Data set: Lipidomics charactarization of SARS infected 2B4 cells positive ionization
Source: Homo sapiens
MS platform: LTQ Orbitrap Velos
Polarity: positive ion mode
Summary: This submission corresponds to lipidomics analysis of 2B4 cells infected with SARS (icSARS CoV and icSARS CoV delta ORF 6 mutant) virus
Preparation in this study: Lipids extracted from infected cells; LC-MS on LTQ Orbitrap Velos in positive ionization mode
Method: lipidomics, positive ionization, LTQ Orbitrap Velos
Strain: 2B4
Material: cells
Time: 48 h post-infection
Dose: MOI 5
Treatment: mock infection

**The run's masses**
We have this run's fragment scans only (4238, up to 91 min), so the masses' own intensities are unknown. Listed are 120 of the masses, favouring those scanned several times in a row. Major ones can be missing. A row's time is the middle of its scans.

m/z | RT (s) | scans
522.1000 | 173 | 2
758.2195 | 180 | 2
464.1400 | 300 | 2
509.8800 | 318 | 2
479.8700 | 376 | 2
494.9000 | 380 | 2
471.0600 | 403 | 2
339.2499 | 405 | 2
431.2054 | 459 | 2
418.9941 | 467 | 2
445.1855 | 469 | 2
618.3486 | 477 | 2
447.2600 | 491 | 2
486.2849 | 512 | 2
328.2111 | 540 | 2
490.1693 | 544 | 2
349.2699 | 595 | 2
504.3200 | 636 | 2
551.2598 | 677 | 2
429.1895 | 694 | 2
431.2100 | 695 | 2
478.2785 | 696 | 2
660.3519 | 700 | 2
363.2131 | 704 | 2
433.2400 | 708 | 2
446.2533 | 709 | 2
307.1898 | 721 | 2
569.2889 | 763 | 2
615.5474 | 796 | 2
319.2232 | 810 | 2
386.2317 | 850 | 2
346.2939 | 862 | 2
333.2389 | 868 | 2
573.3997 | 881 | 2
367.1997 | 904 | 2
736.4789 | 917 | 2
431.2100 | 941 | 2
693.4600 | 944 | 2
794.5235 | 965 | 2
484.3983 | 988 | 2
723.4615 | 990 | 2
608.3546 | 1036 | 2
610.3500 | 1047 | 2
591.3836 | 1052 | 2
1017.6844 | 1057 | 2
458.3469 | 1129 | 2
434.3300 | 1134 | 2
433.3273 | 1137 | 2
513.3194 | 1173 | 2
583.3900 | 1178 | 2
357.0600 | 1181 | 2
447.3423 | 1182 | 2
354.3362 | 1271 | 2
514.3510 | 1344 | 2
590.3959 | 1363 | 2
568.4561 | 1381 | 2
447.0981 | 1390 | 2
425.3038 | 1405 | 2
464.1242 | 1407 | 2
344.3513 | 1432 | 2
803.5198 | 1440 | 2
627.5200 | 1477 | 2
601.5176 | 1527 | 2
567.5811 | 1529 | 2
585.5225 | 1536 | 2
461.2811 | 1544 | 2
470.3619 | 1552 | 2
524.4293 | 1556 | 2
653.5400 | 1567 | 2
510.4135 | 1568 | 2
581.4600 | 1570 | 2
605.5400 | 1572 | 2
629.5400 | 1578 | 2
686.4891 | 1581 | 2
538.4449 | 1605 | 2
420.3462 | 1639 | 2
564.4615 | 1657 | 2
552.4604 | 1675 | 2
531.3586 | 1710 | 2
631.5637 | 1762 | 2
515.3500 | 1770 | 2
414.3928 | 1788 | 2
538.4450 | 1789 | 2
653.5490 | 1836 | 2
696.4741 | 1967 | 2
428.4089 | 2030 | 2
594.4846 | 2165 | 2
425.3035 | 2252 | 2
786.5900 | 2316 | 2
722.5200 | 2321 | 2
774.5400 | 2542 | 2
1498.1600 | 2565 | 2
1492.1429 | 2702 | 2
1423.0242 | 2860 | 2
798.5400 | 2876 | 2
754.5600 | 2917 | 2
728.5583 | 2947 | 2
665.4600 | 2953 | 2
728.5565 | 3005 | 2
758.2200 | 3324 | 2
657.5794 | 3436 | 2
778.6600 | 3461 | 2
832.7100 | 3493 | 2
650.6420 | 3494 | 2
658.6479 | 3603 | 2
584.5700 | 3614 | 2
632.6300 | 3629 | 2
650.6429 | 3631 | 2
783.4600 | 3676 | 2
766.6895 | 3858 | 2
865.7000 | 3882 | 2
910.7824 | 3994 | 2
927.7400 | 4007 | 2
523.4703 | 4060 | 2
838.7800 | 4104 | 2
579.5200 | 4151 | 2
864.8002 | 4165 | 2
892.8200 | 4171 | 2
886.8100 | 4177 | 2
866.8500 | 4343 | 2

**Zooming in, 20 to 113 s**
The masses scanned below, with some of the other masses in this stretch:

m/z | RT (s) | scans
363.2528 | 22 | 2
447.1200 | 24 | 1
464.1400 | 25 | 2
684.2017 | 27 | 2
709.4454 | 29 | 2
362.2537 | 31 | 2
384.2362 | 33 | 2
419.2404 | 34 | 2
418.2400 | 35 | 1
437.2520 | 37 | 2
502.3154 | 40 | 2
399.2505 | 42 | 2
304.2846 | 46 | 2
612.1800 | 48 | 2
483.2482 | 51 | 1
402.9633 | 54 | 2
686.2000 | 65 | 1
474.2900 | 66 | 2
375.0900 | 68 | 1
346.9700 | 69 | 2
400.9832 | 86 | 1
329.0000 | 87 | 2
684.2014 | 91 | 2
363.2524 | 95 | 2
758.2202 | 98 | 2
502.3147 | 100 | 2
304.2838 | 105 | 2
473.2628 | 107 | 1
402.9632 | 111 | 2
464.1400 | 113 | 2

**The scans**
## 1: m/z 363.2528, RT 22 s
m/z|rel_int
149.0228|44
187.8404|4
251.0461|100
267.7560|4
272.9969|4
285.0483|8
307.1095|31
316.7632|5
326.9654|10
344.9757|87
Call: Ion formula probably C22H35O4+. Some main peaks are unassigned, so the spectrum may be mixed.

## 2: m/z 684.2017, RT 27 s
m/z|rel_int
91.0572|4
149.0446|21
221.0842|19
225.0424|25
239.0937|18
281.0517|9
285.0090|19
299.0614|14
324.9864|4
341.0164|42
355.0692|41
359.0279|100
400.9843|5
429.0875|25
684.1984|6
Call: Reads as siloxane background ion.

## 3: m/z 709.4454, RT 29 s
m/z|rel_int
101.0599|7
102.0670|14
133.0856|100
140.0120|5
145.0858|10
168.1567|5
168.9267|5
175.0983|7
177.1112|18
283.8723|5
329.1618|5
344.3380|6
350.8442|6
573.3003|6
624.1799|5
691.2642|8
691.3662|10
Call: By mass alone: 145.0858 C7H13O3+, 133.0856 C6H13O3+, 101.0599 C5H9O2+. Often a marker: 133.0856 (polyethylene glycol unit); isomers are possible.

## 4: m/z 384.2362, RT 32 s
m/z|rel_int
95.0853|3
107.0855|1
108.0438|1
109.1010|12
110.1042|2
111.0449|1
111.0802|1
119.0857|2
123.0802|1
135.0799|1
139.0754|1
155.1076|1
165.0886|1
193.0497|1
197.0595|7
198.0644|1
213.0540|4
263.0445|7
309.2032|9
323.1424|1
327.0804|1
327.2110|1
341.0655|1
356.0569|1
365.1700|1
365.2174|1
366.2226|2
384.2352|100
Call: By mass alone: 139.0754 C8H11O2+, 123.0802 C8H11O+, 119.0857 C9H11+, 111.0802 C7H11O+, 109.1010 C8H13+, 107.0855 C8H11+, 95.0853 C7H11+.

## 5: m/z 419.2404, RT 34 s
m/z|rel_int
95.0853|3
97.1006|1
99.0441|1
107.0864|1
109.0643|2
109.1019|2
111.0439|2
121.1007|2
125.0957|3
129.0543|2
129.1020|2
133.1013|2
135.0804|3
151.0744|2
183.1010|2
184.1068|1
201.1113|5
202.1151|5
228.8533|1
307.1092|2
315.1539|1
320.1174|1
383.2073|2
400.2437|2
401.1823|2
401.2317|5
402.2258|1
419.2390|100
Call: By mass alone: 135.0804 C9H11O+, 133.1013 C10H13+, 129.1020 C6H13N2O+, 129.0543 C6H9O3+, 125.0957 C8H13O+, 121.1007 C9H13+, 111.0439 C6H7O2+, 99.0441 C5H7O2+, 97.1006 C7H13+, 95.0853 C7H11+.

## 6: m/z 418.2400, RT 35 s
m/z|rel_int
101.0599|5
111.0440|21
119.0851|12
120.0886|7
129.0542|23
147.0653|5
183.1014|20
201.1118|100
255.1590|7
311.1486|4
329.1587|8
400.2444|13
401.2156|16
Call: Candidate ion formulas, none certain: C18H37NNaO8+ 0.28. By mass alone: 129.0542 C6H9O3+, 119.0851 C9H11+, 111.0440 C6H7O2+, 101.0599 C5H9O2+.

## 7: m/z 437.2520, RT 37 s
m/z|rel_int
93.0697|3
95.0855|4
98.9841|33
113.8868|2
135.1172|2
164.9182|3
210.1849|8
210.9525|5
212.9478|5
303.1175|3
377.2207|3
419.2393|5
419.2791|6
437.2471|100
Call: By mass alone: 135.1172 C10H15+, 95.0855 C7H11+, 93.0697 C7H9+.

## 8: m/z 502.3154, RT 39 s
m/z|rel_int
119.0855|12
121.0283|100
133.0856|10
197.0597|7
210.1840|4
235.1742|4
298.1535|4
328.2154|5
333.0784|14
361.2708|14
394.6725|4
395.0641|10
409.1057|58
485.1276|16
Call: By mass alone: 133.0856 C6H13O3+, 119.0855 C9H11+.

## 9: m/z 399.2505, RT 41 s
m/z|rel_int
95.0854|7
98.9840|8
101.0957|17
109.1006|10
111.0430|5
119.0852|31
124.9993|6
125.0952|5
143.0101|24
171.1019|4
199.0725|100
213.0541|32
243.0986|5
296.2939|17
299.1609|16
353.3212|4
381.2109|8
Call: [M+H]+ of C18H39O7P; best candidate, uncertain: Tri(butoxyethyl)phosphate, CCCCOCCOP(=O)(OCCOCCCC)OCCOCCCC. Likely class: Organic phosphoric acids and derivatives.
Assigned peaks:
  299.1609 = C12H28O6P+
  243.0986 = C8H20O6P+
  199.0725 = C6H16O5P+
  171.1019 = C9H15O3+
  143.0101 = C2H8O5P+
  125.0952 = C8H13O+
  124.9993 = C2H6O4P+
  119.0852 = C9H11+
  111.0430 = C6H7O2+
  109.1006 = C8H13+
  101.0957 = C6H13O+
  98.9840 = H4O4P+
  95.0854 = C7H11+
Ranked candidates for C18H39O7P [M+H]+:
  Tri(butoxyethyl)phosphate, CCCCOCCOP(=O)(OCCOCCCC)OCCOCCCC: 0.61
  tris[1-(2-methylpropoxy)ethyl] phosphate, CC(C)COC(C)OP(=O)(OC(C)OCC(C)C)OC(C)OCC(C)C: 0.05
  tris[2-(2-methylpropoxy)ethyl] phosphate, CC(C)COCCOP(=O)(OCCOCC(C)C)OCCOCC(C)C: 0.03
  something else: 0.31

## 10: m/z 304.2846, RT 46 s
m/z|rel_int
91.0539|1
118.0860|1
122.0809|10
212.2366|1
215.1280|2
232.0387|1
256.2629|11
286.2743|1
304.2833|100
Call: [M+H]+ of C17H37NO3; a weak lead is N,N-bis(2-hydroxyethyl)tridecan-1-amine oxide, CCCCCCCCCCCCC[N+]([O-])(CCO)CCO or something close to it. Likely class: Organonitrogen compounds.
Assigned peaks:
  304.2833 = C17H38NO3+ precursor
  286.2743 = C17H36NO2+ loss of H2O
  256.2629 = C16H34NO+ loss of CH4O2
  212.2366 = C14H30N+ loss of C3H8O3
  122.0809 = C4H12NO3+
  118.0860 = C5H12NO2+
  91.0539 = C7H7+
Ranked candidates for C17H37NO3 [M+H]+:
  N,N-bis(2-hydroxyethyl)tridecan-1-amine oxide, CCCCCCCCCCCCC[N+]([O-])(CCO)CCO: 0.38
  something else: 0.62

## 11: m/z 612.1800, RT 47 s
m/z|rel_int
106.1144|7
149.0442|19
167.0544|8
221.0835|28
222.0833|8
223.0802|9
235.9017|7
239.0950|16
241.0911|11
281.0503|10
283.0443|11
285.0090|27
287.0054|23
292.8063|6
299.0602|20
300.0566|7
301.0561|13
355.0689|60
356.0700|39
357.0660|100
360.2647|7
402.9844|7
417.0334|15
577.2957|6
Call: Reads as siloxane background ion. A better scan would help confirm this.

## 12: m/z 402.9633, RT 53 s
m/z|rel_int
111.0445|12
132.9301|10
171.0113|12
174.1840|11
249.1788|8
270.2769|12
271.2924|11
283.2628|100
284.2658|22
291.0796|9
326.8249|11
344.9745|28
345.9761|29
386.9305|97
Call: Reads as inorganic or metal-containing ion. A better scan would help confirm this.

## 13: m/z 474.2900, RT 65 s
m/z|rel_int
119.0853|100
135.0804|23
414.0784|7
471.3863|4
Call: Candidate ion formulas, none certain: C20H44NO11+ 0.26. By mass alone: 135.0804 C9H11O+, 119.0853 C9H11+.

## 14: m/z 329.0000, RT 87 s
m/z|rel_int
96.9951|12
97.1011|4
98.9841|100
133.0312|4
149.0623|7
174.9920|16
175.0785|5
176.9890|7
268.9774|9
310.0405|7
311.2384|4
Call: [M+K]+ of C10H14N2O4S2; a weak lead is sultiame, NS(=O)(=O)c1ccc(N2CCCCS2(=O)=O)cc1 or something close to it.
Assigned peaks:
  176.9890 = C6H6KN2S+
  149.0623 = C6H13O2S+
  133.0312 = C5H9O2S+
  98.9841 = C2H4KO2+
  97.1011 = C7H13+
  96.9951 = CH5O3S+
Ranked candidates for C10H14N2O4S2 [M+K]+:
  sultiame, NS(=O)(=O)c1ccc(N2CCCCS2(=O)=O)cc1: 0.43
  something else: 0.57

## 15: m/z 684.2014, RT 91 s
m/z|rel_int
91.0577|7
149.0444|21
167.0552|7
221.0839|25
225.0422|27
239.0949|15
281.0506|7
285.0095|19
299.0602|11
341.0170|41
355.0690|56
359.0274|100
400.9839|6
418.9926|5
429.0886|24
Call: Reads as siloxane background ion.

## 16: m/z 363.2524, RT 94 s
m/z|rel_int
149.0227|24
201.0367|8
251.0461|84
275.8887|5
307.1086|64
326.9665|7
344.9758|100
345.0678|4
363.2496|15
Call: Ion formula probably C22H35O4+. Some main peaks are unassigned, so the spectrum may be mixed.

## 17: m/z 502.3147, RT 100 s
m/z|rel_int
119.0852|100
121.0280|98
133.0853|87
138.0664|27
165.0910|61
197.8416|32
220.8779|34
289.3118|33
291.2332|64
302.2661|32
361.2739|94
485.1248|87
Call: Ion formula probably C29H44NO6+. A better scan would help confirm this.
Assigned peaks:
  361.2739 = C23H37O3+
  165.0910 = C10H13O2+
  138.0664 = C8H10O2+•
  121.0280 = C7H5O2+
  119.0852 = C9H11+

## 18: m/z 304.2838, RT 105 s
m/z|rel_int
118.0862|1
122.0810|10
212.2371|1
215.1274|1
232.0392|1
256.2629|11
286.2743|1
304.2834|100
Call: [M+H]+ of C17H37NO3; a weak lead is N,N-bis(2-hydroxyethyl)tridecan-1-amine oxide, CCCCCCCCCCCCC[N+]([O-])(CCO)CCO or something close to it. Likely class: Organonitrogen compounds.
Assigned peaks:
  304.2834 = C17H38NO3+ precursor
  286.2743 = C17H36NO2+ loss of H2O
  256.2629 = C16H34NO+ loss of CH4O2
  212.2371 = C14H30N+ loss of C3H8O3
  122.0810 = C4H12NO3+
  118.0862 = C5H12NO2+
Ranked candidates for C17H37NO3 [M+H]+:
  N,N-bis(2-hydroxyethyl)tridecan-1-amine oxide, CCCCCCCCCCCCC[N+]([O-])(CCO)CCO: 0.39
  something else: 0.61

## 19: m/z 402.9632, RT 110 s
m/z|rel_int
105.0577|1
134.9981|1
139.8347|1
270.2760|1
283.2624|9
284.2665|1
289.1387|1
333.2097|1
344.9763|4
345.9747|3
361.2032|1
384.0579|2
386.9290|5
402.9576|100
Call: Reads as inorganic or metal-containing ion. A better scan would help confirm this.

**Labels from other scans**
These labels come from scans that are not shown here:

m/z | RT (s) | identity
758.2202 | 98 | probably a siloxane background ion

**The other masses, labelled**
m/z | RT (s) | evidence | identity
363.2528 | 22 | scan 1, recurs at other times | tentatively C22H35O4+ (the spectrum may be mixed) (perhaps background, or a peak's tail)
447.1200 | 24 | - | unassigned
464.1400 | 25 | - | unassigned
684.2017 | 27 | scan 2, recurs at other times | probably a siloxane background ion (perhaps background, or a peak's tail)
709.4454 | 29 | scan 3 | unassigned
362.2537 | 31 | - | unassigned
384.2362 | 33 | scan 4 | unassigned
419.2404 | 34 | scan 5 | unassigned
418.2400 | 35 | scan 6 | unassigned
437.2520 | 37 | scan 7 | unassigned
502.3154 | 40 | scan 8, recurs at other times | unassigned (perhaps background, or a peak's tail)
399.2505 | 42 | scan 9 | tentatively Tri(butoxyethyl)phosphate, C18H39O7P [M+H]+, usually a lab contaminant
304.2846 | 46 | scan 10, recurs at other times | tentatively N,N-bis(2-hydroxyethyl)tridecan-1-amine oxide or an isomer, C17H37NO3 [M+H]+, usually a lab contaminant (perhaps background, or a peak's tail)
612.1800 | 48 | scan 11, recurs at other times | probably a siloxane background ion (perhaps background, or a peak's tail)
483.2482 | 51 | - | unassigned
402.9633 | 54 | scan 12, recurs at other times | probably an inorganic or metal-containing ion (perhaps background, or a peak's tail)
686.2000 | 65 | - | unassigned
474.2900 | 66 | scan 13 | unassigned
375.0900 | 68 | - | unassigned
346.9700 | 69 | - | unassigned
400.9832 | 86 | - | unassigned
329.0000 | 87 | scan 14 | tentatively sultiame or an isomer, C10H14N2O4S2 [M+K]+
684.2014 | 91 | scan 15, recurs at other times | probably a siloxane background ion (perhaps background, or a peak's tail)
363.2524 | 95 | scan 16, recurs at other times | tentatively C22H35O4+ (the spectrum may be mixed) (perhaps background, or a peak's tail)
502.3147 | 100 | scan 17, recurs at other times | tentatively C29H44NO6+ (perhaps background, or a peak's tail)
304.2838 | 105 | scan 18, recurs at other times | tentatively N,N-bis(2-hydroxyethyl)tridecan-1-amine oxide or an isomer, C17H37NO3 [M+H]+, usually a lab contaminant (perhaps background, or a peak's tail)
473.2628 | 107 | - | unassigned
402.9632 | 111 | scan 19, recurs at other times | probably an inorganic or metal-containing ion (perhaps background, or a peak's tail)
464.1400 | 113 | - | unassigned